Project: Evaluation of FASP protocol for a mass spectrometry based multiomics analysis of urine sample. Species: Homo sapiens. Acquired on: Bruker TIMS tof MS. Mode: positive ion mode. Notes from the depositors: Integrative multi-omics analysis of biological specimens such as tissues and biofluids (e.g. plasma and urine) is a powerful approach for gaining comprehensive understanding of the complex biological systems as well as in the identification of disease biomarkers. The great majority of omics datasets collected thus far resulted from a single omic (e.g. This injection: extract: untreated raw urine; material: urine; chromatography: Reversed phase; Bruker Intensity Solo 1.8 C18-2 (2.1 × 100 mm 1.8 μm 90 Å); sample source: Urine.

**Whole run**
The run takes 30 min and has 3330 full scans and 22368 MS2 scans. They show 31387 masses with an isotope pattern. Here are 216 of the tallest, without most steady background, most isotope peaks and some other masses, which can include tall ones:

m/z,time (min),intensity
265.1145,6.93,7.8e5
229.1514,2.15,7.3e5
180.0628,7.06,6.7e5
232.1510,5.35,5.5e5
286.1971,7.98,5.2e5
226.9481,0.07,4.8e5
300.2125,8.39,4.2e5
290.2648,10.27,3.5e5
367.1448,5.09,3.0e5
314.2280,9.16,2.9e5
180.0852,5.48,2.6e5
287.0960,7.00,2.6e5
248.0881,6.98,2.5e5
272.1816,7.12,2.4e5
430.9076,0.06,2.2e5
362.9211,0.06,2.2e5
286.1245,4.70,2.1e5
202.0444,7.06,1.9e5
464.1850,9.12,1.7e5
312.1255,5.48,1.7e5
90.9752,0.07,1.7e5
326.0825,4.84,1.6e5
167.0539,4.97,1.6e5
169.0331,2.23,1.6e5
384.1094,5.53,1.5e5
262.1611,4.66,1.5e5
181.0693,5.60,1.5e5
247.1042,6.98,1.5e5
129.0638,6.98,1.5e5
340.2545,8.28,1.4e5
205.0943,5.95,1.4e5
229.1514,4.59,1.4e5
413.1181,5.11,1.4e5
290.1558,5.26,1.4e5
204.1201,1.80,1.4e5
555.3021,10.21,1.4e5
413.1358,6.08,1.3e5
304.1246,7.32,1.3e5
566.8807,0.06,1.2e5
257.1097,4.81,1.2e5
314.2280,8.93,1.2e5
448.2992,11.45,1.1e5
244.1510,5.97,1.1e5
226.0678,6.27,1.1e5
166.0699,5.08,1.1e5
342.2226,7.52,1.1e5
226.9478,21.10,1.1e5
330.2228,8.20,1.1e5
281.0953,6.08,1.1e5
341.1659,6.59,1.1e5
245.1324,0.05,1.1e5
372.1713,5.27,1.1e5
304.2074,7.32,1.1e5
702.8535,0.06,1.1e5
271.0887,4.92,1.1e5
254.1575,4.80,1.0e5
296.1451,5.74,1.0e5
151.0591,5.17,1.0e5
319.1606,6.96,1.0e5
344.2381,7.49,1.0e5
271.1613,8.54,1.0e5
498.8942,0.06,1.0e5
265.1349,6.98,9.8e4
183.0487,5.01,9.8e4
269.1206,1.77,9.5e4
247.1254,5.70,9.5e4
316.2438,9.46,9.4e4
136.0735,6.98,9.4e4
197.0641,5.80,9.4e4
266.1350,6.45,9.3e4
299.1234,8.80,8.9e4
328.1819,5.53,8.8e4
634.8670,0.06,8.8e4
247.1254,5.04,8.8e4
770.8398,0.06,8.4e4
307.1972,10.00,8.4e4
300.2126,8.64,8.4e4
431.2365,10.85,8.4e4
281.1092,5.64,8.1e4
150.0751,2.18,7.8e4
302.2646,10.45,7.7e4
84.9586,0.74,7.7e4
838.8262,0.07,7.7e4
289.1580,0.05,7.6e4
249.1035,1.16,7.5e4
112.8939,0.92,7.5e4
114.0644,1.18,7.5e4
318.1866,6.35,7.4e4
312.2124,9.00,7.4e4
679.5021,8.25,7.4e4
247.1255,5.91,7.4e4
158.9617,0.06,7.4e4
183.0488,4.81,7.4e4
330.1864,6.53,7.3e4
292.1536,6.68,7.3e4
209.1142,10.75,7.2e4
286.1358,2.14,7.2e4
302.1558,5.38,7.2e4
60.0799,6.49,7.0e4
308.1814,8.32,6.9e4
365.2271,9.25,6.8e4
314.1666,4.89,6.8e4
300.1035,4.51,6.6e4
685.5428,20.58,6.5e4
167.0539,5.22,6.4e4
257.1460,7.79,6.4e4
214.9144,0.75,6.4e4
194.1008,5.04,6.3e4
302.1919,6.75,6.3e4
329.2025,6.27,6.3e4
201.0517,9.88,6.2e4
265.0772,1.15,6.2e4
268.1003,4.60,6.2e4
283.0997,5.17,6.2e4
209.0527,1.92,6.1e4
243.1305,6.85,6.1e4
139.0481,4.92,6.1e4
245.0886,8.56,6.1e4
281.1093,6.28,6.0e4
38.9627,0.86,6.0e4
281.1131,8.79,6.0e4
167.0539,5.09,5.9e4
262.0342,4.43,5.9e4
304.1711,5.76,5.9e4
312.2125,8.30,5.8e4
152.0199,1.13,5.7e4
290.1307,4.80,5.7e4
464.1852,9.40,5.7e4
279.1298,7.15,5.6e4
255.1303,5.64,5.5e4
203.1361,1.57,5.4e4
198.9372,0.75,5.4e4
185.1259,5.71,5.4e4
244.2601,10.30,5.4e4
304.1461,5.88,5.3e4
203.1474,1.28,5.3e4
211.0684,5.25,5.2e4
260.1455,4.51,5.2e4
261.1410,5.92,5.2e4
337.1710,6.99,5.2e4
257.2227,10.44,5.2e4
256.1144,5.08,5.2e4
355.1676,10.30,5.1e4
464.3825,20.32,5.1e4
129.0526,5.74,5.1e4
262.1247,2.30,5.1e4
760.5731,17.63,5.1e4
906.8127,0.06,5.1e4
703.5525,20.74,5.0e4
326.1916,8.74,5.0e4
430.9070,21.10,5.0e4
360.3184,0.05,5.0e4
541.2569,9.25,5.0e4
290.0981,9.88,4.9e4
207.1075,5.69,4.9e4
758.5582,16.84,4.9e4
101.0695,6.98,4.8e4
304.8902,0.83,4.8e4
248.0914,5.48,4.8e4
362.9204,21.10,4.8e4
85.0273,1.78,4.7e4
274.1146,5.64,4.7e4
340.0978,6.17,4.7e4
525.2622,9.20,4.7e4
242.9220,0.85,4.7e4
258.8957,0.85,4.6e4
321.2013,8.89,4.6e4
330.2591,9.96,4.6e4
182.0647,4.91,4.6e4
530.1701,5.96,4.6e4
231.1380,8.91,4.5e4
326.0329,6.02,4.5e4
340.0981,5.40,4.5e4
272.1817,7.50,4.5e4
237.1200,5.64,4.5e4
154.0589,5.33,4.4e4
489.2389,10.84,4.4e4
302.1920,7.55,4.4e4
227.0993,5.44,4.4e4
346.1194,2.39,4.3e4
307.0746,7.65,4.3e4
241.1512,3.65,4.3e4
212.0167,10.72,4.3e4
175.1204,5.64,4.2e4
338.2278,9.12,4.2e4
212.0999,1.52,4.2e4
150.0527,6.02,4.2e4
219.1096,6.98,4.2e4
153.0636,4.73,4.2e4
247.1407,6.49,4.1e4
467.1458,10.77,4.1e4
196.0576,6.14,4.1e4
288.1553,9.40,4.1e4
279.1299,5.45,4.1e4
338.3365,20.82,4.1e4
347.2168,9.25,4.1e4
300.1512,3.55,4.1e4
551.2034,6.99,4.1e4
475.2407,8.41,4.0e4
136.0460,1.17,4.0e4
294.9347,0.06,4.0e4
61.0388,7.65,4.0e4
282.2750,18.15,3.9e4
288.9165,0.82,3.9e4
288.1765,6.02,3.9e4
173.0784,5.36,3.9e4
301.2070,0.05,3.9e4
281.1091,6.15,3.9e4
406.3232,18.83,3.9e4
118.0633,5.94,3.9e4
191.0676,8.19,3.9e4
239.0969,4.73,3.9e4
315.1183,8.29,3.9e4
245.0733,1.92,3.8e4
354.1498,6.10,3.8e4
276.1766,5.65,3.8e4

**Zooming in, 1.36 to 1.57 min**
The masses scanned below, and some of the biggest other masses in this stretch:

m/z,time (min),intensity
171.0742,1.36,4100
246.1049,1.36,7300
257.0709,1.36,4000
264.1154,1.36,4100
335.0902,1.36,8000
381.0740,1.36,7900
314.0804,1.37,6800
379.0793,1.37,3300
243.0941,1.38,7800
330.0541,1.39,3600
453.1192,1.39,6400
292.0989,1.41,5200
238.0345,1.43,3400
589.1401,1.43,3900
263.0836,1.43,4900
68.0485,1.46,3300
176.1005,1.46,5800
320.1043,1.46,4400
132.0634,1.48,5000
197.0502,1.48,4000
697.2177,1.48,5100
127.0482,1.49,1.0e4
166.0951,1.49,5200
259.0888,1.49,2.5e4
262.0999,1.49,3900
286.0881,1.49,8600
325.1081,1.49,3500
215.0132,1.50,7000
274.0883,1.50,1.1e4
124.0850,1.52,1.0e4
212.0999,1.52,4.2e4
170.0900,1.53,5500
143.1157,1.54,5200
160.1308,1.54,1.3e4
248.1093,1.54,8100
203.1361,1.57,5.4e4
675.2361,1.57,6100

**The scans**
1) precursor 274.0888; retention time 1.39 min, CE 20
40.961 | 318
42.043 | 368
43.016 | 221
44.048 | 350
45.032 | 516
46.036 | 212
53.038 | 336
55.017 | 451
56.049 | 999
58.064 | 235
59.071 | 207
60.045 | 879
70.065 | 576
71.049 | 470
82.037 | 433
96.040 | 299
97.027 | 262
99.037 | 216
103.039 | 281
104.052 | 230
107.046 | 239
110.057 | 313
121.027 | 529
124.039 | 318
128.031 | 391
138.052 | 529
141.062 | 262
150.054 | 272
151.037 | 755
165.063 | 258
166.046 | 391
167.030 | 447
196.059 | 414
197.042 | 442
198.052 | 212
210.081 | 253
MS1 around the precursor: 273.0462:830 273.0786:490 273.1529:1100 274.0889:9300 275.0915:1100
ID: C11H16NO7+; most likely C11H17NO8 as [M+H-H2O]+. No structure assigned. A better scan would help confirm this. Estimated probability 0.75.
Possible structures for C11H17NO8 [M+H-H2O]+ (probability):
- 5-N-Acetyl-2-deoxy-2,3-didehydro-neuraminic acid, CC(=O)NC1C(O)C=C(C(=O)O)OC1C(O)C(O)CO: 36%
- none of these: 64%
Fragment ions:
- 197.042: C9H9O5+
- 196.059: C9H10NO4+
- 151.037: C8H7O3+
- 150.054: C8H8NO2+
- 124.039: C6H6NO2+
- 121.027: C7H5O2+
- 103.039: C4H7O3+
- 97.027: C5H5O2+
- 71.049: C4H7O+
- 70.065: C4H8N+
- 60.045: C2H6NO+
- 58.064: C3H8N+
- 56.049: C3H6N+
- 55.017: C3H3O+
- 53.038: C4H5+
- 45.032: C2H5O+
- 44.048: C2H6N+
- 43.016: C2H3O+

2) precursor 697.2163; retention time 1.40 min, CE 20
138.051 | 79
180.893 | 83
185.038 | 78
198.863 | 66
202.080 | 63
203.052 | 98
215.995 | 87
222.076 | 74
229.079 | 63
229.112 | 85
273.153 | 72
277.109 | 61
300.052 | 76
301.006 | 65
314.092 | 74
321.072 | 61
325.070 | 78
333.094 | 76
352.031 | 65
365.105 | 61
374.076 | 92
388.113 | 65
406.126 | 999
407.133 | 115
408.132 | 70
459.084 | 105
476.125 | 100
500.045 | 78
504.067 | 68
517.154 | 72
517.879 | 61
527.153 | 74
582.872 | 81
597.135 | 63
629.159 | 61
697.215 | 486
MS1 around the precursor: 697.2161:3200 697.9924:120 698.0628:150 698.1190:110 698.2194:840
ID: Composition C25H42N2NaO19+; not identified further. A better scan would help confirm this. Estimated probability 0.96.
Possible structures for C25H42N2O19 [M+Na]+ (probability):
- CC(=O)NC(C=O)C(O)C(OC1OC(COC2(C(=O)O)CC(O)C(NC(C)=O)C(C(O)C(O)CO)O2)C(O)C(O)C1O)C(O)CO: 12%
- 3'-SLN, CC(=O)NC1C(O)OC(CO)C(OC2OC(CO)C(O)C(OC3(C(=O)O)CC(O)C(NC(C)=O)C(C(O)C(O)CO)O3)C2O)C1O: 9%
- 3-Sialyl-N-acetyllactosamine, CC(=O)NC1OC(CO)C(OC2OC(CO)C(O)C(OC3(C(=O)O)CC(O)C(NC(C)=O)C(C(O)C(O)CO)O3)C2O)C(O)C1O: 3%
- CC(=O)NC1C(O)OC(COC2(C(=O)O)CC(O)C(NC(C)=O)C(C(O)C(O)CO)O2)C(OC2OC(CO)C(O)C(O)C2O)C1O: 3%
- none of these: 73%
Fragment ions:
- 629.159: C20H34N2NaO19+
- 406.126: C14H25NNaO11+
- 229.112: C8H18N2NaO4+
- 222.076: C11H12NO4+
- 138.051: C5H9NNaO2+

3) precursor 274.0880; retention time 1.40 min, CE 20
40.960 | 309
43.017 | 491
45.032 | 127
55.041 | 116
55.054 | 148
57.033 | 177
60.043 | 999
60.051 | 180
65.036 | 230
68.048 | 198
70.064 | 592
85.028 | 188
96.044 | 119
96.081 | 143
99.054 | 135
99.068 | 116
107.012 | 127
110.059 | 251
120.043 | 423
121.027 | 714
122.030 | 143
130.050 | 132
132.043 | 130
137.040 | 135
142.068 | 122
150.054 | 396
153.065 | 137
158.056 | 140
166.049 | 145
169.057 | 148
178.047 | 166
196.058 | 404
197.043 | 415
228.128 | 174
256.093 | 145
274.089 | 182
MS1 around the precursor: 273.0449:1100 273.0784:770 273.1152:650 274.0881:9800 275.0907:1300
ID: C11H16NO7+; most likely C11H17NO8 as [M+H-H2O]+. No structure assigned. A better scan would help confirm this. Estimated probability 0.74.
Possible structures for C11H17NO8 [M+H-H2O]+ (probability):
- 5-N-Acetyl-2-deoxy-2,3-didehydro-neuraminic acid, CC(=O)NC1C(O)C=C(C(=O)O)OC1C(O)C(O)CO: 36%
- none of these: 64%
Fragment ions:
- 274.089: C11H16NO7+ precursor
- 197.043: C9H9O5+
- 196.058: C9H10NO4+
- 178.047: C9H8NO3+
- 166.049: C8H8NO3+
- 150.054: C8H8NO2+
- 132.043: C8H6NO+
- 130.050: C5H8NO3+
- 121.027: C7H5O2+
- 120.043: C7H6NO+
- 110.059: C6H8NO+
- 96.081: C6H10N+
- 96.044: C5H6NO+
- 85.028: C4H5O2+
- 70.064: C4H8N+
- 68.048: C4H6N+
- 65.036: C5H5+
- 60.043: C2H6NO+
- 57.033: C3H5O+
- 55.054: C4H7+
- 45.032: C2H5O+
- 43.017: C2H3O+

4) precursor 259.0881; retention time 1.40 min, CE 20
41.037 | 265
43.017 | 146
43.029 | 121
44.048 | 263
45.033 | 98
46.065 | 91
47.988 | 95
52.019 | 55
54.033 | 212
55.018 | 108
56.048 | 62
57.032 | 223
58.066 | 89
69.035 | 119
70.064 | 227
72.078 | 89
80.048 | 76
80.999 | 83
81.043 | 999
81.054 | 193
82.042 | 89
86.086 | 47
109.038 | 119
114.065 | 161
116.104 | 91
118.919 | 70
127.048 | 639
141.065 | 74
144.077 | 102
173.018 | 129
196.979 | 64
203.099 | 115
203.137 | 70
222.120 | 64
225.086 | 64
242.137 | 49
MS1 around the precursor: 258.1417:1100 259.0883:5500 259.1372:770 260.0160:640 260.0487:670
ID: C10H15N2O6+; most likely C10H14N2O6 as [M+H]+. No structure assigned. A better scan would help confirm this. Estimated probability 0.83.
Possible structures for C10H14N2O6 [M+H]+ (probability):
- Imidazoleacetic acid riboside, O=C(O)Cc1cn(C2OC(CO)C(O)C2O)cn1: 11%
- O=C(O)Cc1cncn1C1OC(CO)C(O)C1O: 3%
- none of these: 86%
Fragment ions:
- 173.018: C5H5N2O5+
- 141.065: C6H9N2O2+
- 127.048: C5H7N2O2+
- 109.038: C5H5N2O+
- 81.043: C4H5N2+
- 80.048: C5H6N+
- 70.064: C4H8N+
- 69.035: C4H5O+
- 58.066: C3H8N+
- 57.032: C3H5O+
- 56.048: C3H6N+
- 55.018: C3H3O+
- 54.033: C3H4N+
- 52.019: C3H2N+
- 46.065: C2H8N+
- 45.033: C2H5O+
- 44.048: C2H6N+
- 43.017: C2H3O+
- 41.037: C3H5+

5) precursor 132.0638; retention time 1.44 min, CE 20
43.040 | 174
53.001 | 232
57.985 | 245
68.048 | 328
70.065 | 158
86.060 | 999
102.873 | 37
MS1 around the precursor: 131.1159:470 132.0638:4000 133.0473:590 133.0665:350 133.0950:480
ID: Tentatively 4-hydroxyproline, O=C(O)C1CC(O)CN1 (C5H9NO3, [M+H]+). Estimated probability 0.52. Class: Carboxylic acids and derivatives.
Possible structures for C5H9NO3 [M+H]+ (probability):
- 4-hydroxyproline, O=C(O)C1CC(O)CN1: 52%
- none of these: 48%
Fragment ions:
- 86.060: C4H8NO+
- 70.065: C4H8N+
- 68.048: C4H6N+
- 53.001: C3HO+

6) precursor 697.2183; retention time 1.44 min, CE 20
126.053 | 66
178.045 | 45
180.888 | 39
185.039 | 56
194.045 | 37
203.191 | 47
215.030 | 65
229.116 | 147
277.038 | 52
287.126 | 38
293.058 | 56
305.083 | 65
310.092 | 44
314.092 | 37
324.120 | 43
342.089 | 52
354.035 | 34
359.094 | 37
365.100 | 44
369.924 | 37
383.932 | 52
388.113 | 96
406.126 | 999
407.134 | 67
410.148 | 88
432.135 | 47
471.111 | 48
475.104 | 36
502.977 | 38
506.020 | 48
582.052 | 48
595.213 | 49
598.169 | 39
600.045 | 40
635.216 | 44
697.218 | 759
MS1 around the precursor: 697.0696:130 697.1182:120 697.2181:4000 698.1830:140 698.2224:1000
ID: C25H42N2NaO19+; most likely C25H42N2O19 as [M+Na]+. No structure assigned. Estimated probability 0.90.
Possible structures for C25H42N2O19 [M+Na]+ (probability):
- 6'-SLN, CC(=O)NC1C(O)OC(CO)C(OC2OC(COC3(C(=O)O)CC(O)C(NC(C)=O)C(C(O)C(O)CO)O3)C(O)C(O)C2O)C1O: 25%
- 3'-SLN, CC(=O)NC1C(O)OC(CO)C(OC2OC(CO)C(O)C(OC3(C(=O)O)CC(O)C(NC(C)=O)C(C(O)C(O)CO)O3)C2O)C1O: 8%
- CC(=O)NC(C=O)C(O)C(OC1OC(COC2(C(=O)O)CC(O)C(NC(C)=O)C(C(O)C(O)CO)O2)C(O)C(O)C1O)C(O)CO: 5%
- CC(=O)NC1C(O)CC(OCC2OC(OC3C(O)C(CO)OC(O)C3NC(C)=O)C(O)C(O)C2O)(C(=O)O)OC1C(O)C(O)CO: 3%
- none of these: 59%
Fragment ions:
- 697.218: C25H42N2NaO19+ precursor
- 410.148: C12H28NO14+
- 407.134: C13H27O14+
- 406.126: C14H25NNaO11+
- 310.092: C14H16NO7+
- 178.045: C7H9NNaO3+

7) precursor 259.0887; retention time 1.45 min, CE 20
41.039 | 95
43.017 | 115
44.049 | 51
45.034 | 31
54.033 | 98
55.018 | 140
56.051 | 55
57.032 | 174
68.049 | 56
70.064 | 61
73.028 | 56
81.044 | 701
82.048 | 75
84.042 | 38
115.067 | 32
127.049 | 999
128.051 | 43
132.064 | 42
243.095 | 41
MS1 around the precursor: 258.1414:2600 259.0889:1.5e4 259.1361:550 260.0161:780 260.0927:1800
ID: C10H15N2O6+; most likely C10H14N2O6 as [M+H]+. No structure assigned. Estimated probability 0.89. Class: Pyrimidine nucleosides.
Possible structures for C10H14N2O6 [M+H]+ (probability):
- Imidazoleacetic acid riboside, O=C(O)Cc1cn(C2OC(CO)C(O)C2O)cn1: 12%
- O=C(O)Cc1cncn1C1OC(CO)C(O)C1O: 3%
- none of these: 85%
Fragment ions:
- 132.064: C5H10NO3+
- 127.049: C5H7N2O2+
- 81.044: C4H5N2+
- 73.028: C3H5O2+
- 70.064: C4H8N+
- 68.049: C4H6N+
- 57.032: C3H5O+
- 56.051: C3H6N+
- 55.018: C3H3O+
- 54.033: C3H4N+
- 44.049: C2H6N+
- 43.017: C2H3O+
- 41.039: C3H5+

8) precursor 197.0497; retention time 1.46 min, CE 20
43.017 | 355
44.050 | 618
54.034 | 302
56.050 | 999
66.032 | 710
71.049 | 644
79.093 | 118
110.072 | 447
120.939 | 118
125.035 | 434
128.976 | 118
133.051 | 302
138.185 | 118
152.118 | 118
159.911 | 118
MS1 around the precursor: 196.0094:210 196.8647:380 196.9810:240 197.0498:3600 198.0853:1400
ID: Ranked ion formulas (unconfirmed): C7H9N4OS+, score 0.16. Small ions: 56.050 C3H6N+, 54.034 C3H4N+, 44.050 C2H6N+.

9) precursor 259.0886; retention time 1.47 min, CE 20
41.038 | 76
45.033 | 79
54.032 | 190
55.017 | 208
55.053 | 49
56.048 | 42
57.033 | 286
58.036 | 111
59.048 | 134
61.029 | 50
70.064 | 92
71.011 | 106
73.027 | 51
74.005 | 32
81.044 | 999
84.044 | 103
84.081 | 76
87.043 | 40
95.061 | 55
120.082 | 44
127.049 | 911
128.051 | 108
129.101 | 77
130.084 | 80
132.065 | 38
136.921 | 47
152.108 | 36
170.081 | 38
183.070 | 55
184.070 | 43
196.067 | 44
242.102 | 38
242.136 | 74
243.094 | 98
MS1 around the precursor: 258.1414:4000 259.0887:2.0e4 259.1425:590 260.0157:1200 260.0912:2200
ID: C10H15N2O6+; most likely C10H14N2O6 as [M+H]+. No structure assigned. Estimated probability 0.87.
Possible structures for C10H14N2O6 [M+H]+ (probability):
- Imidazoleacetic acid riboside, O=C(O)Cc1cn(C2OC(CO)C(O)C2O)cn1: 12%
- O=C(O)Cc1cncn1C1OC(CO)C(O)C1O: 3%
- none of these: 85%
Fragment ions:
- 130.084: C6H12NO2+
- 129.101: C6H13N2O+
- 127.049: C5H7N2O2+
- 120.082: C8H10N+
- 95.061: C5H7N2+
- 87.043: C4H7O2+
- 84.081: C5H10N+
- 84.044: C4H6NO+
- 81.044: C4H5N2+
- 73.027: C3H5O2+
- 71.011: C3H3O2+
- 70.064: C4H8N+
- 61.029: C2H5O2+
- 59.048: C3H7O+
- 57.033: C3H5O+
- 56.048: C3H6N+
- 55.053: C4H7+
- 55.017: C3H3O+
- 54.032: C3H4N+
- 45.033: C2H5O+
- 41.038: C3H5+

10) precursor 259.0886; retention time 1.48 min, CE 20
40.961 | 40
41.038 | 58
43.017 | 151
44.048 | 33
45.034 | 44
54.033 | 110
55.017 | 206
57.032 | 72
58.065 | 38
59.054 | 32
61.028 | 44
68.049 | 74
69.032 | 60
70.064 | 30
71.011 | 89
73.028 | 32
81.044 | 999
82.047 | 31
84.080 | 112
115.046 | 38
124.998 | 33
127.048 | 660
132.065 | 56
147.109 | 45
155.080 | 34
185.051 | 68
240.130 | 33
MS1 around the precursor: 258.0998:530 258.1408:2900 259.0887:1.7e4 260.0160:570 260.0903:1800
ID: C10H15N2O6+; most likely C10H14N2O6 as [M+H]+. No structure assigned. Estimated probability 0.88. Class: Pyrimidine nucleosides.
Possible structures for C10H14N2O6 [M+H]+ (probability):
- Imidazoleacetic acid riboside, O=C(O)Cc1cn(C2OC(CO)C(O)C2O)cn1: 12%
- O=C(O)Cc1cncn1C1OC(CO)C(O)C1O: 3%
- none of these: 85%
Fragment ions:
- 132.065: C5H10NO3+
- 127.048: C5H7N2O2+
- 84.080: C5H10N+
- 81.044: C4H5N2+
- 71.011: C3H3O2+
- 69.032: C4H5O+
- 68.049: C4H6N+
- 61.028: C2H5O2+
- 57.032: C3H5O+
- 55.017: C3H3O+
- 54.033: C3H4N+
- 45.034: C2H5O+
- 43.017: C2H3O+
- 41.038: C3H5+

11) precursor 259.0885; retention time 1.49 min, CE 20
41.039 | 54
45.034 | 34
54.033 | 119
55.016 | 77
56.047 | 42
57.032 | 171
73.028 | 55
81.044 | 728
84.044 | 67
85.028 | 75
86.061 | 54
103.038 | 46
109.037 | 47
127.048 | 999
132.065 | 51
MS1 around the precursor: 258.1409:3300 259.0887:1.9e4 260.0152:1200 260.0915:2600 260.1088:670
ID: C10H15N2O6+; most likely C10H14N2O6 as [M+H]+. No structure assigned. Estimated probability 0.89. Class: Pyrimidine nucleosides.
Possible structures for C10H14N2O6 [M+H]+ (probability):
- Imidazoleacetic acid riboside, O=C(O)Cc1cn(C2OC(CO)C(O)C2O)cn1: 12%
- O=C(O)Cc1cncn1C1OC(CO)C(O)C1O: 3%
- none of these: 85%
Fragment ions:
- 132.065: C5H10NO3+
- 127.048: C5H7N2O2+
- 103.038: C4H7O3+
- 86.061: C4H8NO+
- 85.028: C4H5O2+
- 84.044: C4H6NO+
- 81.044: C4H5N2+
- 73.028: C3H5O2+
- 57.032: C3H5O+
- 55.016: C3H3O+
- 54.033: C3H4N+
- 41.039: C3H5+

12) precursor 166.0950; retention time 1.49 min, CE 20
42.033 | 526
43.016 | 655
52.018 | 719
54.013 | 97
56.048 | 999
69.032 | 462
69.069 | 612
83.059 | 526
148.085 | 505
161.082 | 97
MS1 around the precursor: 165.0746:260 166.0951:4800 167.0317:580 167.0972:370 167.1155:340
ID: Best ion formula, uncertain: C8H12N3O+. A better scan would help confirm this. Estimated probability 0.83.
Fragment ions:
- 148.085: C8H10N3+
- 83.059: C4H7N2+
- 69.069: C5H9+
- 69.032: C4H5O+
- 56.048: C3H6N+
- 52.018: C3H2N+
- 42.033: C2H4N+

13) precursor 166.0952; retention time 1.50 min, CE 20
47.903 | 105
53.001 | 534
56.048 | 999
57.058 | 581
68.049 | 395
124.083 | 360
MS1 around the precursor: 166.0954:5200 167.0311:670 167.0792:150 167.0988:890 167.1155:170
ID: Best ion formula, uncertain: C8H12N3O+. A better scan would help confirm this. Estimated probability 0.84.
Fragment ions:
- 68.049: C4H6N+
- 56.048: C3H6N+
- 53.001: C3HO+

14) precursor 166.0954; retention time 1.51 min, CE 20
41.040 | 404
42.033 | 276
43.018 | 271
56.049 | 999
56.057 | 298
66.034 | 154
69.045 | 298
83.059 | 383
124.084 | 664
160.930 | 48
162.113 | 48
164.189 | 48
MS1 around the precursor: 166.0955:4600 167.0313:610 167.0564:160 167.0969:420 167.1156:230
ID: Best ion formula, uncertain: C8H12N3O+. A better scan would help confirm this. Estimated probability 0.84.
Fragment ions:
- 83.059: C4H7N2+
- 69.045: C3H5N2+
- 66.034: C4H4N+
- 56.049: C3H6N+
- 43.018: C2H3O+
- 42.033: C2H4N+
- 41.040: C3H5+

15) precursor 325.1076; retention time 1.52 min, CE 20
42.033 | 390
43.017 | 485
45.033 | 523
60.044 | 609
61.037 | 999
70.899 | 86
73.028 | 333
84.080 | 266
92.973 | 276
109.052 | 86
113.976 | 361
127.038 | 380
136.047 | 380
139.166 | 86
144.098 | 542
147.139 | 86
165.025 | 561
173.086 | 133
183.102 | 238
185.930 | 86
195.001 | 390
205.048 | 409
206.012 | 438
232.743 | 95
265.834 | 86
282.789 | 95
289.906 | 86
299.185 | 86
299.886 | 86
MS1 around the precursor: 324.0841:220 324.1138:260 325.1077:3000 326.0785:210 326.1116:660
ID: Small ions: 147.139 C8H19O2+, 84.080 C5H10N+, 73.028 C3H5O2+, 60.044 C2H6NO+, 45.033 C2H5O+, 43.017 C2H3O+, 42.033 C2H4N+.

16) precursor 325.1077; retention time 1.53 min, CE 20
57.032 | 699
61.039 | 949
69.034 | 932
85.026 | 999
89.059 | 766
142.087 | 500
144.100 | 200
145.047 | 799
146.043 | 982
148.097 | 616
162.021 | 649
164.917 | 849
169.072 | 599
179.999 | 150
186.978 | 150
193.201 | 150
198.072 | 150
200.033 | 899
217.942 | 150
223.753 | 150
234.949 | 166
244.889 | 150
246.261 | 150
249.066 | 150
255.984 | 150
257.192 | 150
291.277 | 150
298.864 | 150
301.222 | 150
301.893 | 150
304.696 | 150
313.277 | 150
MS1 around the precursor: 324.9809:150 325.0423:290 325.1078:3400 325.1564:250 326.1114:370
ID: Best ion formula, uncertain: C12H21O10+. A better scan would help confirm this. Much of the strong signal is not assigned to this ion.

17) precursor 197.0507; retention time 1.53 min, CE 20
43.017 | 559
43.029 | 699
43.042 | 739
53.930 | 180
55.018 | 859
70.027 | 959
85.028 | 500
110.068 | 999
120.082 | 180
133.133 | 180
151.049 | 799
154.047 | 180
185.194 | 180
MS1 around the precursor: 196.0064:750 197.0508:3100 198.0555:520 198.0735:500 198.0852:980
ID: Mass differences fit HNCO to 154.047. Small ions: 70.027 C3H4NO+, 43.017 C2H3O+.

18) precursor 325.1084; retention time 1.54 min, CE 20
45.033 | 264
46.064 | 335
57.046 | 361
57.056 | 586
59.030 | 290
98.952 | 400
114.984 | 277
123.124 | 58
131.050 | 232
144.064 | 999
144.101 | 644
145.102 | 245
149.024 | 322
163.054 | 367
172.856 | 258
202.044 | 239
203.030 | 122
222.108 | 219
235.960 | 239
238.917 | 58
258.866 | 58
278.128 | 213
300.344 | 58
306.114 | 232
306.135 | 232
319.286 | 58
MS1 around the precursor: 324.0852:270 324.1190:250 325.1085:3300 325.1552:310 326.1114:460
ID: Best ion formula, uncertain: C12H21O10+. A better scan would help confirm this. Much of the strong signal is not assigned to this ion.

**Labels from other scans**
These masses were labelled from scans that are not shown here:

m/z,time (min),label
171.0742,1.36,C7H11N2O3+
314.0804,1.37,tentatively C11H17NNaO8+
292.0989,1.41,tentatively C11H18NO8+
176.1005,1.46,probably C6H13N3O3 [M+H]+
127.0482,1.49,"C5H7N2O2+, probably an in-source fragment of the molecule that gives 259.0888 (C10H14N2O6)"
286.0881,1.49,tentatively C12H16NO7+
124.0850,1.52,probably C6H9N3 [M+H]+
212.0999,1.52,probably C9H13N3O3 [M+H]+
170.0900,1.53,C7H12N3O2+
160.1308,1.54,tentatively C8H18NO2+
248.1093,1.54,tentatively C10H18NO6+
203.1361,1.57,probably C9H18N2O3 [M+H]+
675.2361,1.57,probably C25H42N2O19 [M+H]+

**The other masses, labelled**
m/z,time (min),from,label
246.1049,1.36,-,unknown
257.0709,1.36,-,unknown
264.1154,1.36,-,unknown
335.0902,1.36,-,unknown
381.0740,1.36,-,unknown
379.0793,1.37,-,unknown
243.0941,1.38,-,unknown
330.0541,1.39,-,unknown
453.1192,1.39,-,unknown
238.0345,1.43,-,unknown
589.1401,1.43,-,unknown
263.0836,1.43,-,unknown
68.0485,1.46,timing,probably an in-source fragment of the molecule that gives 132.0634 (tentatively 4-hydroxyproline)
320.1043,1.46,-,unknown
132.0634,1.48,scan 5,"tentatively 4-hydroxyproline, C5H9NO3 [M+H]+"
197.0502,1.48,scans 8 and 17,unknown
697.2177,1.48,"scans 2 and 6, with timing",probably [M+Na]+ of the molecule that gives 675.2361 (C25H42N2O19)
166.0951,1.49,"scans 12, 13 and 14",tentatively C8H12N3O+
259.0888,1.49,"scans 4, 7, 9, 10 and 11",probably C10H14N2O6 [M+H]+
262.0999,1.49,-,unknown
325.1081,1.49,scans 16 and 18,tentatively C12H21O10+ (the spectrum may be mixed)
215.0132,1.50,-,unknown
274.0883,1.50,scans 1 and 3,probably C11H17NO8 [M+H-H2O]+
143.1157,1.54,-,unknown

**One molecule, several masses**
- At 1.48 min, 2 masses probably come from one molecule, tentatively 4-hydroxyproline (C5H9NO3): 132.0634 [M+H]+ and 68.0485 fragment.
- At 1.49 min, 2 masses probably come from one molecule, C10H14N2O6: 259.0888 [M+H]+ and 127.0482 fragment.
- At 1.57 min, 2 masses probably come from one molecule, C25H42N2O19: 675.2361 [M+H]+ and 697.2177 [M+Na]+.